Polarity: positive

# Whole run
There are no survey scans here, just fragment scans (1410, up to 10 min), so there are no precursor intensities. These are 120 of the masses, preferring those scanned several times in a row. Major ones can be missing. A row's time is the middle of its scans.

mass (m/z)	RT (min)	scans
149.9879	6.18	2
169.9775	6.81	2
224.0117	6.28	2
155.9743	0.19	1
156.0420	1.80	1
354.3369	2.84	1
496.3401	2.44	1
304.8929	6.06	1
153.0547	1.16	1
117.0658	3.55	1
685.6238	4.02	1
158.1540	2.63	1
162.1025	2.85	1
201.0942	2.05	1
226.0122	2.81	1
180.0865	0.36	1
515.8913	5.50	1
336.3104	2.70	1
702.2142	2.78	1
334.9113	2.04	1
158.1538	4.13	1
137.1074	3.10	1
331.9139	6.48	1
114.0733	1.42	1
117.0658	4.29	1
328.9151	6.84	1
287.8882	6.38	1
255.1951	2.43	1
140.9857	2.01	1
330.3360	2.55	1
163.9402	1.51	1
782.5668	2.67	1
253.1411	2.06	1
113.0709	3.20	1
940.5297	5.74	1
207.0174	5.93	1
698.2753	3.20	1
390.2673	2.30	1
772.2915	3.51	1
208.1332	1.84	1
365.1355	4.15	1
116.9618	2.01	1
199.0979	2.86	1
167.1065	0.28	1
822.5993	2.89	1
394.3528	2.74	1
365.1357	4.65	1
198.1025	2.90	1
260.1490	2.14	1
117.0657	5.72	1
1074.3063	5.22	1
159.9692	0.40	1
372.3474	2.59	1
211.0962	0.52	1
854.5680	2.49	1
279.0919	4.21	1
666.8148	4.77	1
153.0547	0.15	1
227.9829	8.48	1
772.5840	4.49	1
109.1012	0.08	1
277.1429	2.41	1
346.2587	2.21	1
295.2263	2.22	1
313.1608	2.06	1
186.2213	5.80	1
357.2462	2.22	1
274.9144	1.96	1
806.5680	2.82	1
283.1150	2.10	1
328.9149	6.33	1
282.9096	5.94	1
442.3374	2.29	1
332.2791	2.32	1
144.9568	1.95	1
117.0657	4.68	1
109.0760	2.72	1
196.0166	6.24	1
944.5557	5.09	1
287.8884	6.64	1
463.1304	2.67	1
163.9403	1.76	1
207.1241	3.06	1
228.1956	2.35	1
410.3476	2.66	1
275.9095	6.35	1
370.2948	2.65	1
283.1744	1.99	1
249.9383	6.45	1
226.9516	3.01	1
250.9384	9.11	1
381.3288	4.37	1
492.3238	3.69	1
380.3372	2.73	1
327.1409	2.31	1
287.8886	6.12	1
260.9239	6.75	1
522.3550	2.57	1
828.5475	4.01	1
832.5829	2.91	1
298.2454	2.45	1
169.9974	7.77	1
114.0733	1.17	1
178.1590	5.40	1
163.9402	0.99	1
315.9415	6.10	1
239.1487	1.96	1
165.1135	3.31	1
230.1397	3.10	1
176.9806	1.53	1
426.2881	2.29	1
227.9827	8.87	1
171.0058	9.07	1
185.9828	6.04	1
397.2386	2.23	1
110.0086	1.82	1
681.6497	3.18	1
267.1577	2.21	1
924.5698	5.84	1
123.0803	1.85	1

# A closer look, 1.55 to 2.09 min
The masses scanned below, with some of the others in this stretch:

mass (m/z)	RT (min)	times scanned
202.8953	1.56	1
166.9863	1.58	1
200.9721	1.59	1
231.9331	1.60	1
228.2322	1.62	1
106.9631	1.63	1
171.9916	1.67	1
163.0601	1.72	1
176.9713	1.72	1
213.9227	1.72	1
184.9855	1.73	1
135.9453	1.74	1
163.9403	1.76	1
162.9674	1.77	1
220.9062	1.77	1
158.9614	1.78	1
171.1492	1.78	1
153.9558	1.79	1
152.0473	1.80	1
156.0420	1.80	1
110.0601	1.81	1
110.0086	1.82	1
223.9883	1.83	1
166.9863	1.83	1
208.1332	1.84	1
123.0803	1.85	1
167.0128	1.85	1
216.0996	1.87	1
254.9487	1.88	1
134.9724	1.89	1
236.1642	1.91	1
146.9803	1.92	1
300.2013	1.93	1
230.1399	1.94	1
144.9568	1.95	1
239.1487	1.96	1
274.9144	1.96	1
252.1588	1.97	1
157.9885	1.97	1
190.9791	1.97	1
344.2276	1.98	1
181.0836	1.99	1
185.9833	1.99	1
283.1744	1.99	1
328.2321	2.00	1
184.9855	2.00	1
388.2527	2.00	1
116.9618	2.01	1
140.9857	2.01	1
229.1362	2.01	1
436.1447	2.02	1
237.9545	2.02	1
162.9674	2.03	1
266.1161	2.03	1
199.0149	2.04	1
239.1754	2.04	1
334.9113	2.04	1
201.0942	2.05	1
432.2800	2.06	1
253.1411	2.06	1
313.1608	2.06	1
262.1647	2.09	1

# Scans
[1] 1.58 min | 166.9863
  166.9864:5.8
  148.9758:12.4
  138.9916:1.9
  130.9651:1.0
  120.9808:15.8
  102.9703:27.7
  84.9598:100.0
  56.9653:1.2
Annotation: Likely inorganic or metal-containing ion. (p = 0.80)

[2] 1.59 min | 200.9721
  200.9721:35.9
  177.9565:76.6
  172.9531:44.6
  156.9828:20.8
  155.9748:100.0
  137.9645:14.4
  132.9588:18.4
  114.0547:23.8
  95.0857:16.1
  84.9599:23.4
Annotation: Likely iron adduct ion: FeC5H7NO4+. This scan alone may not settle the call. (p = 0.95)

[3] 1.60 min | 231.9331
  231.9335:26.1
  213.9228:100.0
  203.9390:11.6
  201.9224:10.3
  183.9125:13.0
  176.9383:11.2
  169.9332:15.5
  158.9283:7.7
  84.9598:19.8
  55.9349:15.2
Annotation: Likely inorganic or metal-containing ion. (p = 0.80)

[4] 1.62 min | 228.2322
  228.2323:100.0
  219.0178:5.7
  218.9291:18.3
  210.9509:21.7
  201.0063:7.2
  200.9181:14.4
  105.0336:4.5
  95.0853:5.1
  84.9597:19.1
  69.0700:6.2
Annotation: Likely inorganic or metal-containing ion. This scan alone may not settle the call. (p = 0.78)

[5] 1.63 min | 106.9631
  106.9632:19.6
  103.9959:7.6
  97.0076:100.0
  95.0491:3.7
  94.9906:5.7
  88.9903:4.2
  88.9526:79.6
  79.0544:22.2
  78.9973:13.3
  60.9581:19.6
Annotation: Neutral losses: H2O to 88.9526, CH2O2 to 60.9581.

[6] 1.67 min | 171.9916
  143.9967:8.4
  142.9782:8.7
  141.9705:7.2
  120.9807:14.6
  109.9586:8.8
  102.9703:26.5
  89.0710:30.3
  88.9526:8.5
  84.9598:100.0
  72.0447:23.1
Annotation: Likely inorganic or metal-containing ion. (p = 0.80)

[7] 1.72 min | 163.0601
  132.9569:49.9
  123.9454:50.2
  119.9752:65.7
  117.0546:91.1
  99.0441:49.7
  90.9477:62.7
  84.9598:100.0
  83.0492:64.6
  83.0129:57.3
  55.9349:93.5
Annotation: The ion is C6H11O5+. Some main peaks are unassigned, so the spectrum may be mixed.

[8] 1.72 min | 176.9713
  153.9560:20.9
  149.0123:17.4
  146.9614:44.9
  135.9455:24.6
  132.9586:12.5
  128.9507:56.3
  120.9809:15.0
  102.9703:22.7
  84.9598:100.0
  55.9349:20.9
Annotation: Likely inorganic or metal-containing ion. (p = 0.80)

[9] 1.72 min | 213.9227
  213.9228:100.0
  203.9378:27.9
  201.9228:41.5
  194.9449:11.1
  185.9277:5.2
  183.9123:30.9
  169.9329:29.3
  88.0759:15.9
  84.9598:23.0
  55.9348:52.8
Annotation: Likely inorganic or metal-containing ion. (p = 0.80)

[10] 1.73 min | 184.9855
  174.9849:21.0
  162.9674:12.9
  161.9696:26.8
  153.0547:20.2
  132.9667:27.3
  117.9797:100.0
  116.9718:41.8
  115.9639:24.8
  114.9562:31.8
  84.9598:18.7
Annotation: Likely inorganic or metal-containing ion. (p = 0.80)

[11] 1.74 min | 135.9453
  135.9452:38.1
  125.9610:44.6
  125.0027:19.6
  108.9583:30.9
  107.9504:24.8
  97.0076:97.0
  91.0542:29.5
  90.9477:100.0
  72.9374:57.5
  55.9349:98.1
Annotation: Likely inorganic or metal-containing ion. (p = 0.80)

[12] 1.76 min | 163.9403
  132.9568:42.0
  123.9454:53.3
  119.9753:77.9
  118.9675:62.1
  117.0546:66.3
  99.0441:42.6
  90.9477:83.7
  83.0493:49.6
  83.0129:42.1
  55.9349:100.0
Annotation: Likely iron adduct ion: FeC2H4O5+. (p = 0.93)

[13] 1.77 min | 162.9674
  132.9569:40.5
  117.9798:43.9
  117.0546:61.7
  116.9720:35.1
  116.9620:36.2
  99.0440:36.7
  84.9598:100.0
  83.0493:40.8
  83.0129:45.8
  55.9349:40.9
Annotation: Likely inorganic or metal-containing ion. (p = 0.65)

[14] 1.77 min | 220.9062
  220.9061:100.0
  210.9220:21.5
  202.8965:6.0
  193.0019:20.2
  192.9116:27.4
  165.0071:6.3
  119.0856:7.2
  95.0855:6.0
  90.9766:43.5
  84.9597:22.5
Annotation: Neutral losses: H2O to 202.8965, CO to 192.9116.

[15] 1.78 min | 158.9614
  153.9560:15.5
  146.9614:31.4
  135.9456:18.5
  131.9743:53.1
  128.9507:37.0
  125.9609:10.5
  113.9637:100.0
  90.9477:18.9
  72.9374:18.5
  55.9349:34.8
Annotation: Likely salt cluster ion. (p = 0.80)

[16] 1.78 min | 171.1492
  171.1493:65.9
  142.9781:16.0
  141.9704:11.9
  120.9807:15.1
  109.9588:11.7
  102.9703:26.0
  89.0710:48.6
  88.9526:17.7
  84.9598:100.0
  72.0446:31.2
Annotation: Ion formula probably C9H19N2O+. Some main peaks are unassigned, so the spectrum may be mixed.

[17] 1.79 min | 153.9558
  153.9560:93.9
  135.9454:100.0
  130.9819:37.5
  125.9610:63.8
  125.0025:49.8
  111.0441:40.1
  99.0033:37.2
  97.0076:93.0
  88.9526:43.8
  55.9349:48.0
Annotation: Likely inorganic or metal-containing ion. (p = 0.80)

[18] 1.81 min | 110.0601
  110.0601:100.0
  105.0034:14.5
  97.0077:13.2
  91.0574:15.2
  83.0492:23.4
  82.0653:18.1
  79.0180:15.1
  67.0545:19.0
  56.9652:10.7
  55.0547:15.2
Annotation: Ion C6H8NO+, likely [M+H]+ of C6H7NO; structure open. (p = 0.77).
Peak formulas, by exact mass: 55.0547: C4H7+ | 67.0545: C5H7+ | 79.0180: C5H3O+ | 82.0653: C5H8N+ | 83.0492: C5H7O+ | 110.0601: C6H8NO+ (precursor)

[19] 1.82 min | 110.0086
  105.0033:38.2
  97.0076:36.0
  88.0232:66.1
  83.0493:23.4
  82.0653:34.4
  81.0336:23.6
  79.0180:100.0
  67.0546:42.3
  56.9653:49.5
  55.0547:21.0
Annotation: No confident match or formula.

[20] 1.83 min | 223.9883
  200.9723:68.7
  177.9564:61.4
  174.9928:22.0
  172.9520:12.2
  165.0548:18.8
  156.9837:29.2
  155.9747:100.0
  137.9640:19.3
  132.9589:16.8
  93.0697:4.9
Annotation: Likely inorganic or metal-containing ion. (p = 0.80)

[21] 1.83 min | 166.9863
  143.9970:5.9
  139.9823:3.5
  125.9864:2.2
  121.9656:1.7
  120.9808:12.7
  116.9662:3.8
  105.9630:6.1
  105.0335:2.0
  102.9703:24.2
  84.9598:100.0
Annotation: Likely inorganic or metal-containing ion. (p = 0.80)

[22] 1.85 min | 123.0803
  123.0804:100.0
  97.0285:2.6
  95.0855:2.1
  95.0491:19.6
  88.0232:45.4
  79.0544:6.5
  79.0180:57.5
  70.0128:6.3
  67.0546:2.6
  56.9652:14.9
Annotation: Ion C8H11O+, likely [M+H]+ of C8H10O; structure open. (p = 0.97).
Peak formulas, by exact mass: 67.0546: C5H7+ | 79.0180: C5H3O+ | 79.0544: C6H7+ | 95.0491: C6H7O+ | 123.0804: C8H11O+ (precursor)

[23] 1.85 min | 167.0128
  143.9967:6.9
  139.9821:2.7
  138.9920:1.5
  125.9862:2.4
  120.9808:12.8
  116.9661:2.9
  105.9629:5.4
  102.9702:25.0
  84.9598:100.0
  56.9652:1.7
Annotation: Likely inorganic or metal-containing ion. (p = 0.80)

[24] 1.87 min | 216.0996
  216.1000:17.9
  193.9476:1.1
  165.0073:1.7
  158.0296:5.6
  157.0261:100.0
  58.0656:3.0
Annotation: The ion is C11H15NNaO2+. Another ion of the same compound would help confirm this. (p = 0.98).
Peak formulas, by exact mass: 157.0261: C8H6NaO2+ | 216.1000: C11H15NNaO2+ (precursor)

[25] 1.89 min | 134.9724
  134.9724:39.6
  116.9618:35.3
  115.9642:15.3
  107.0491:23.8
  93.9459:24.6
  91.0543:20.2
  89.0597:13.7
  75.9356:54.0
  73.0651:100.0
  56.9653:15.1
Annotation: Likely inorganic or metal-containing ion. (p = 0.80)

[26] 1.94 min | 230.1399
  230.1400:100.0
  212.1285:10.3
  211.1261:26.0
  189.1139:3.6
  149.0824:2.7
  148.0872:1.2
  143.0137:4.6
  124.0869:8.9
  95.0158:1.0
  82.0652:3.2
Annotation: Ion formula probably C12H16N5+. This spectrum alone may not be enough to confirm it.

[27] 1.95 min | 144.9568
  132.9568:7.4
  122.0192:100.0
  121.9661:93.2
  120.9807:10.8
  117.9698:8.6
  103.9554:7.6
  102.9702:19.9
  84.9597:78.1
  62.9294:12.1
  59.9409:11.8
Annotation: Likely inorganic or metal-containing ion. (p = 0.80)

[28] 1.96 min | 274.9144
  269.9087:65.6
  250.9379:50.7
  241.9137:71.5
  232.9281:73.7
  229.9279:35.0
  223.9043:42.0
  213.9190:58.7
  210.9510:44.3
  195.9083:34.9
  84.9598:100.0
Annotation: Likely inorganic or metal-containing ion. (p = 0.80)

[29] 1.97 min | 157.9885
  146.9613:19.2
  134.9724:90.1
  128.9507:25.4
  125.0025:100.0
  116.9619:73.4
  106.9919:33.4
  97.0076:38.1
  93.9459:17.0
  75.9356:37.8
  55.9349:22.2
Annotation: Likely inorganic or metal-containing ion. (p = 0.80)

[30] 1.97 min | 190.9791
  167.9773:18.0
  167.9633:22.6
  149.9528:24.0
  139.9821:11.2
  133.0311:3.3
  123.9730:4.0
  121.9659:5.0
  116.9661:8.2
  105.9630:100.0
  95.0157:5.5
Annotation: Likely inorganic or metal-containing ion. (p = 0.80)

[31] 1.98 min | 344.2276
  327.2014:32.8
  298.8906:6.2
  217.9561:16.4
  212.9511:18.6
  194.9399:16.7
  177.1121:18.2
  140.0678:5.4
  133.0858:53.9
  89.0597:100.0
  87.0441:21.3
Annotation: Best structure, with high confidence: heptaethylene glycol, OCCOCCOCCOCCOCCOCCOCCO (C14H30O8, [M+NH4]+). (p = 0.91). Class: Organooxygen compounds.
Possible structures for C14H30O8 [M+NH4]+ (probability): heptaethylene glycol, OCCOCCOCCOCCOCCOCCOCCO (91%) | not listed (9%)
Peak formulas, by exact mass: 87.0441: C4H7O2+ | 89.0597: C4H9O2+ from *CCOCCO | 133.0858: C6H13O3+ from *CCOCCOCCO | 177.1121: C8H17O4+ from *CCOCCOCCOCCO | 327.2014: C14H31O8+

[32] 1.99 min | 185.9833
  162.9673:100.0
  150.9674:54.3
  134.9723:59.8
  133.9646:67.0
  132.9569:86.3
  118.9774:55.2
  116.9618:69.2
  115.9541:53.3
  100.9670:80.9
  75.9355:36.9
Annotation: Likely inorganic or metal-containing ion. (p = 0.80)

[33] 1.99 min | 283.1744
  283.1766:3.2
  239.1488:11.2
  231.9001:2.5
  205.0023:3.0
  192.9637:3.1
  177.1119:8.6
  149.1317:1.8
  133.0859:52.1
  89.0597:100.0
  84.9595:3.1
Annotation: [M+H]+, C12H26O7, OCCOCCOCCOCCOCCOCCO, Hexaethylene glycol [level 2] Stereochemistry is not determined. Belongs to Organic oxygen compounds / Organooxygen compounds.
Peak formulas, by exact mass: 89.0597: C4H9O2+ from *CCOCCO | 133.0859: C6H13O3+ from *CCOCCOCCO | 177.1119: C8H17O4+ from *CCOCCOCCOCCO | 239.1488: C10H23O6+ | 283.1766: C12H27O7+ (precursor)

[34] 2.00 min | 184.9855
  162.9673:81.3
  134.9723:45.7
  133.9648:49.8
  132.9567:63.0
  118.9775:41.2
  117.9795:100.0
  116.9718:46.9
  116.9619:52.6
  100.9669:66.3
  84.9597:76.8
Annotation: Likely inorganic or metal-containing ion. (p = 0.80)

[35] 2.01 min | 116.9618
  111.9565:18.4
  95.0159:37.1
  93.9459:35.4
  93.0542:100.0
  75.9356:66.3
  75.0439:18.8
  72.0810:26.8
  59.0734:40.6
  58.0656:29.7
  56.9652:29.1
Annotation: Unassigned.

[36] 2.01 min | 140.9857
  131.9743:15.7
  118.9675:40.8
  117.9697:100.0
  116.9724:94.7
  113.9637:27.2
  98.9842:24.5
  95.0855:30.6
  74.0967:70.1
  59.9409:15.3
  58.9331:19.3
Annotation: Likely inorganic or metal-containing ion. (p = 0.65)

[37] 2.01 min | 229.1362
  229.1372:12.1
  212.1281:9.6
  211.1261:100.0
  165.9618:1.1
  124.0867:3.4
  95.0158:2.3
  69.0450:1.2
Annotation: Neutral losses: H2O to 211.1261. Candidate ion formulas, none certain: C11H21N2OS+ 0.25.

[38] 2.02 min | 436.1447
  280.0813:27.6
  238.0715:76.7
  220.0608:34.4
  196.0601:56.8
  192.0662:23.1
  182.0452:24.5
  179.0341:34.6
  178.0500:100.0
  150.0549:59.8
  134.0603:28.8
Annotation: The ion is C17H26NO12+. (p = 1.00).
Peak formulas, by exact mass: 134.0603: C8H8NO+ | 150.0549: C8H8NO2+ | 178.0500: C9H8NO3+ | 179.0341: C9H7O4+ | 182.0452: C8H8NO4+ | 192.0662: C10H10NO3+ | 196.0601: C9H10NO4+ | 220.0608: C11H10NO4+ | 238.0715: C11H12NO5+

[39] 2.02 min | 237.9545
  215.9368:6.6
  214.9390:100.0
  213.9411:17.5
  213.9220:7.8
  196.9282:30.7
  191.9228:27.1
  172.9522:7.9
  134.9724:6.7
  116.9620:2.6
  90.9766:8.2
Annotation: Likely inorganic or metal-containing ion. (p = 0.80)

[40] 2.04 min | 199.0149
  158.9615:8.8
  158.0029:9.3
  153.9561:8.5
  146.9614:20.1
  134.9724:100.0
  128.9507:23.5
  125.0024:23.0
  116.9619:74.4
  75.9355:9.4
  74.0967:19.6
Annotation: Likely inorganic or metal-containing ion. (p = 0.80)

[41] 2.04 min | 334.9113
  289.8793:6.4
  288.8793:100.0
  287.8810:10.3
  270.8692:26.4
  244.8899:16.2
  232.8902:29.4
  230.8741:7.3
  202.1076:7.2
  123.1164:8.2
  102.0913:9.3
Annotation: Likely inorganic or metal-containing ion. (p = 0.80)

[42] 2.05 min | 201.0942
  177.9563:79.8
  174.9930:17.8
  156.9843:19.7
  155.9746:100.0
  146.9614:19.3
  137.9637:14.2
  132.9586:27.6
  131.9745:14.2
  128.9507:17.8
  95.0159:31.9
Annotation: Ion formula probably C10H17O2S+. This spectrum alone may not be enough to confirm it. Some main peaks are unassigned, so the spectrum may be mixed.

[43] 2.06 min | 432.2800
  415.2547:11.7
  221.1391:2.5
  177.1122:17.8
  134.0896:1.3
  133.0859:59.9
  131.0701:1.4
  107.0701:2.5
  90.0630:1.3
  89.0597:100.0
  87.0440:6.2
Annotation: Nonaethylene glycol, OCCOCCOCCOCCOCCOCCOCCOCCOCCO or a close isomer (C18H38O10, [M+NH4]+). (p = 0.94). Class: Organooxygen compounds.
Possible structures for C18H38O10 [M+NH4]+ (probability): Nonaethylene glycol, OCCOCCOCCOCCOCCOCCOCCOCCOCCO (44%) | not listed (56%)
Peak formulas, by exact mass: 87.0440: C4H7O2+ | 89.0597: C4H9O2+ | 133.0859: C6H13O3+ | 177.1122: C8H17O4+ | 415.2547: C18H39O10+

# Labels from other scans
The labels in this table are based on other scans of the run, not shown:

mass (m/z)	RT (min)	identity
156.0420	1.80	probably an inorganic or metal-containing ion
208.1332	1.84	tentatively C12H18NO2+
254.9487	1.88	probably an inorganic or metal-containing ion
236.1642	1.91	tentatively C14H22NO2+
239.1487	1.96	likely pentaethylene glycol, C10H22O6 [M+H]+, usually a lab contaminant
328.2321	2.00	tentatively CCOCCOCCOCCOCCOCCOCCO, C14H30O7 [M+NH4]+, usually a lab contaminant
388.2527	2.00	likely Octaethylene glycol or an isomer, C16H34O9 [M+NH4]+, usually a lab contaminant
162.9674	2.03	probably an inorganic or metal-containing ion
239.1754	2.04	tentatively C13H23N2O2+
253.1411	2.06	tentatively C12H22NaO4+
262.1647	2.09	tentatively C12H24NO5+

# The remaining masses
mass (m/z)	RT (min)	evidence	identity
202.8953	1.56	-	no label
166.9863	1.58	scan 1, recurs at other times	probably an inorganic or metal-containing ion (perhaps background, or a peak's tail)
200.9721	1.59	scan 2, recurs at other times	probably an iron adduct ion (perhaps background, or a peak's tail)
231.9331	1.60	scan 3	probably an inorganic or metal-containing ion
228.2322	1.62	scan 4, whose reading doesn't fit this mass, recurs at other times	no label (perhaps background, or a peak's tail)
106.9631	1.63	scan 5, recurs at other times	no label (perhaps background, or a peak's tail)
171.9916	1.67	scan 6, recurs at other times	probably an inorganic or metal-containing ion (perhaps background, or a peak's tail)
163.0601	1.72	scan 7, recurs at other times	probably C6H11O5+ (the spectrum may be mixed) (perhaps background, or a peak's tail)
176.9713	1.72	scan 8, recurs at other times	probably an inorganic or metal-containing ion (perhaps background, or a peak's tail)
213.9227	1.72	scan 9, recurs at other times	probably an inorganic or metal-containing ion (perhaps background, or a peak's tail)
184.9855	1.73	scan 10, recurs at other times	probably an inorganic or metal-containing ion (perhaps background, or a peak's tail)
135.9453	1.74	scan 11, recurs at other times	probably an inorganic or metal-containing ion (perhaps background, or a peak's tail)
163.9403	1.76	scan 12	probably an iron adduct ion
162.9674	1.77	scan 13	probably an inorganic or metal-containing ion
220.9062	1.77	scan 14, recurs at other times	no label (perhaps background, or a peak's tail)
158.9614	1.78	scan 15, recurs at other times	probably a salt cluster ion (perhaps background, or a peak's tail)
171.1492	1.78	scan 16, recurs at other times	tentatively C9H19N2O+ (the spectrum may be mixed) (perhaps background, or a peak's tail)
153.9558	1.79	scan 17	probably an inorganic or metal-containing ion
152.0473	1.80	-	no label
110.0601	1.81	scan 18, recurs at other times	probably C6H7NO [M+H]+ (perhaps background, or a peak's tail)
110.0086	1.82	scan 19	no label
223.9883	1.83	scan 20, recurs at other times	probably an inorganic or metal-containing ion (perhaps background, or a peak's tail)
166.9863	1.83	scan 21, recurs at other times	probably an inorganic or metal-containing ion (perhaps background, or a peak's tail)
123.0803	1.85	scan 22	probably C8H10O [M+H]+
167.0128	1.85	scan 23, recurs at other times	probably an inorganic or metal-containing ion (perhaps background, or a peak's tail)
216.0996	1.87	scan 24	probably C11H15NNaO2+
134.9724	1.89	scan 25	probably an inorganic or metal-containing ion
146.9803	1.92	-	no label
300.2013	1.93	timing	probably [M+NH4]+ of the molecule that gives 283.1744 (putatively Hexaethylene glycol), usually a lab contaminant
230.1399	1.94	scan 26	tentatively C12H16N5+
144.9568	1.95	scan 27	probably an inorganic or metal-containing ion
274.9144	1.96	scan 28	probably an inorganic or metal-containing ion
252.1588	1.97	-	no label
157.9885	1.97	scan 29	probably an inorganic or metal-containing ion
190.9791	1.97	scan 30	probably an inorganic or metal-containing ion
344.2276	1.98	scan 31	heptaethylene glycol, C14H30O8 [M+NH4]+, usually a lab contaminant
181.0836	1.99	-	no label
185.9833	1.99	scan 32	probably an inorganic or metal-containing ion
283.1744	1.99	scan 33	putatively Hexaethylene glycol, C12H26O7 [M+H]+, usually a lab contaminant
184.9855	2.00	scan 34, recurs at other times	probably an inorganic or metal-containing ion (perhaps background, or a peak's tail)
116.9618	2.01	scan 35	no label
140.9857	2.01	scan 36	probably an inorganic or metal-containing ion
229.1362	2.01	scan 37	no label
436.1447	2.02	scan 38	C17H26NO12+
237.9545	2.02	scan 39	probably an inorganic or metal-containing ion
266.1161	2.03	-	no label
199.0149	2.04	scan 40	probably an inorganic or metal-containing ion
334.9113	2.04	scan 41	probably an inorganic or metal-containing ion
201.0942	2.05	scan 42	tentatively C10H17O2S+ (the spectrum may be mixed)
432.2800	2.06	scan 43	Nonaethylene glycol or an isomer, C18H38O10 [M+NH4]+, usually a lab contaminant
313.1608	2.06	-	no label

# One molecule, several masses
- At 1.99 min, 2 masses probably come from one molecule, putatively Hexaethylene glycol (C12H26O7), usually a lab contaminant: 283.1744 [M+H]+ and 300.2013 [M+NH4]+.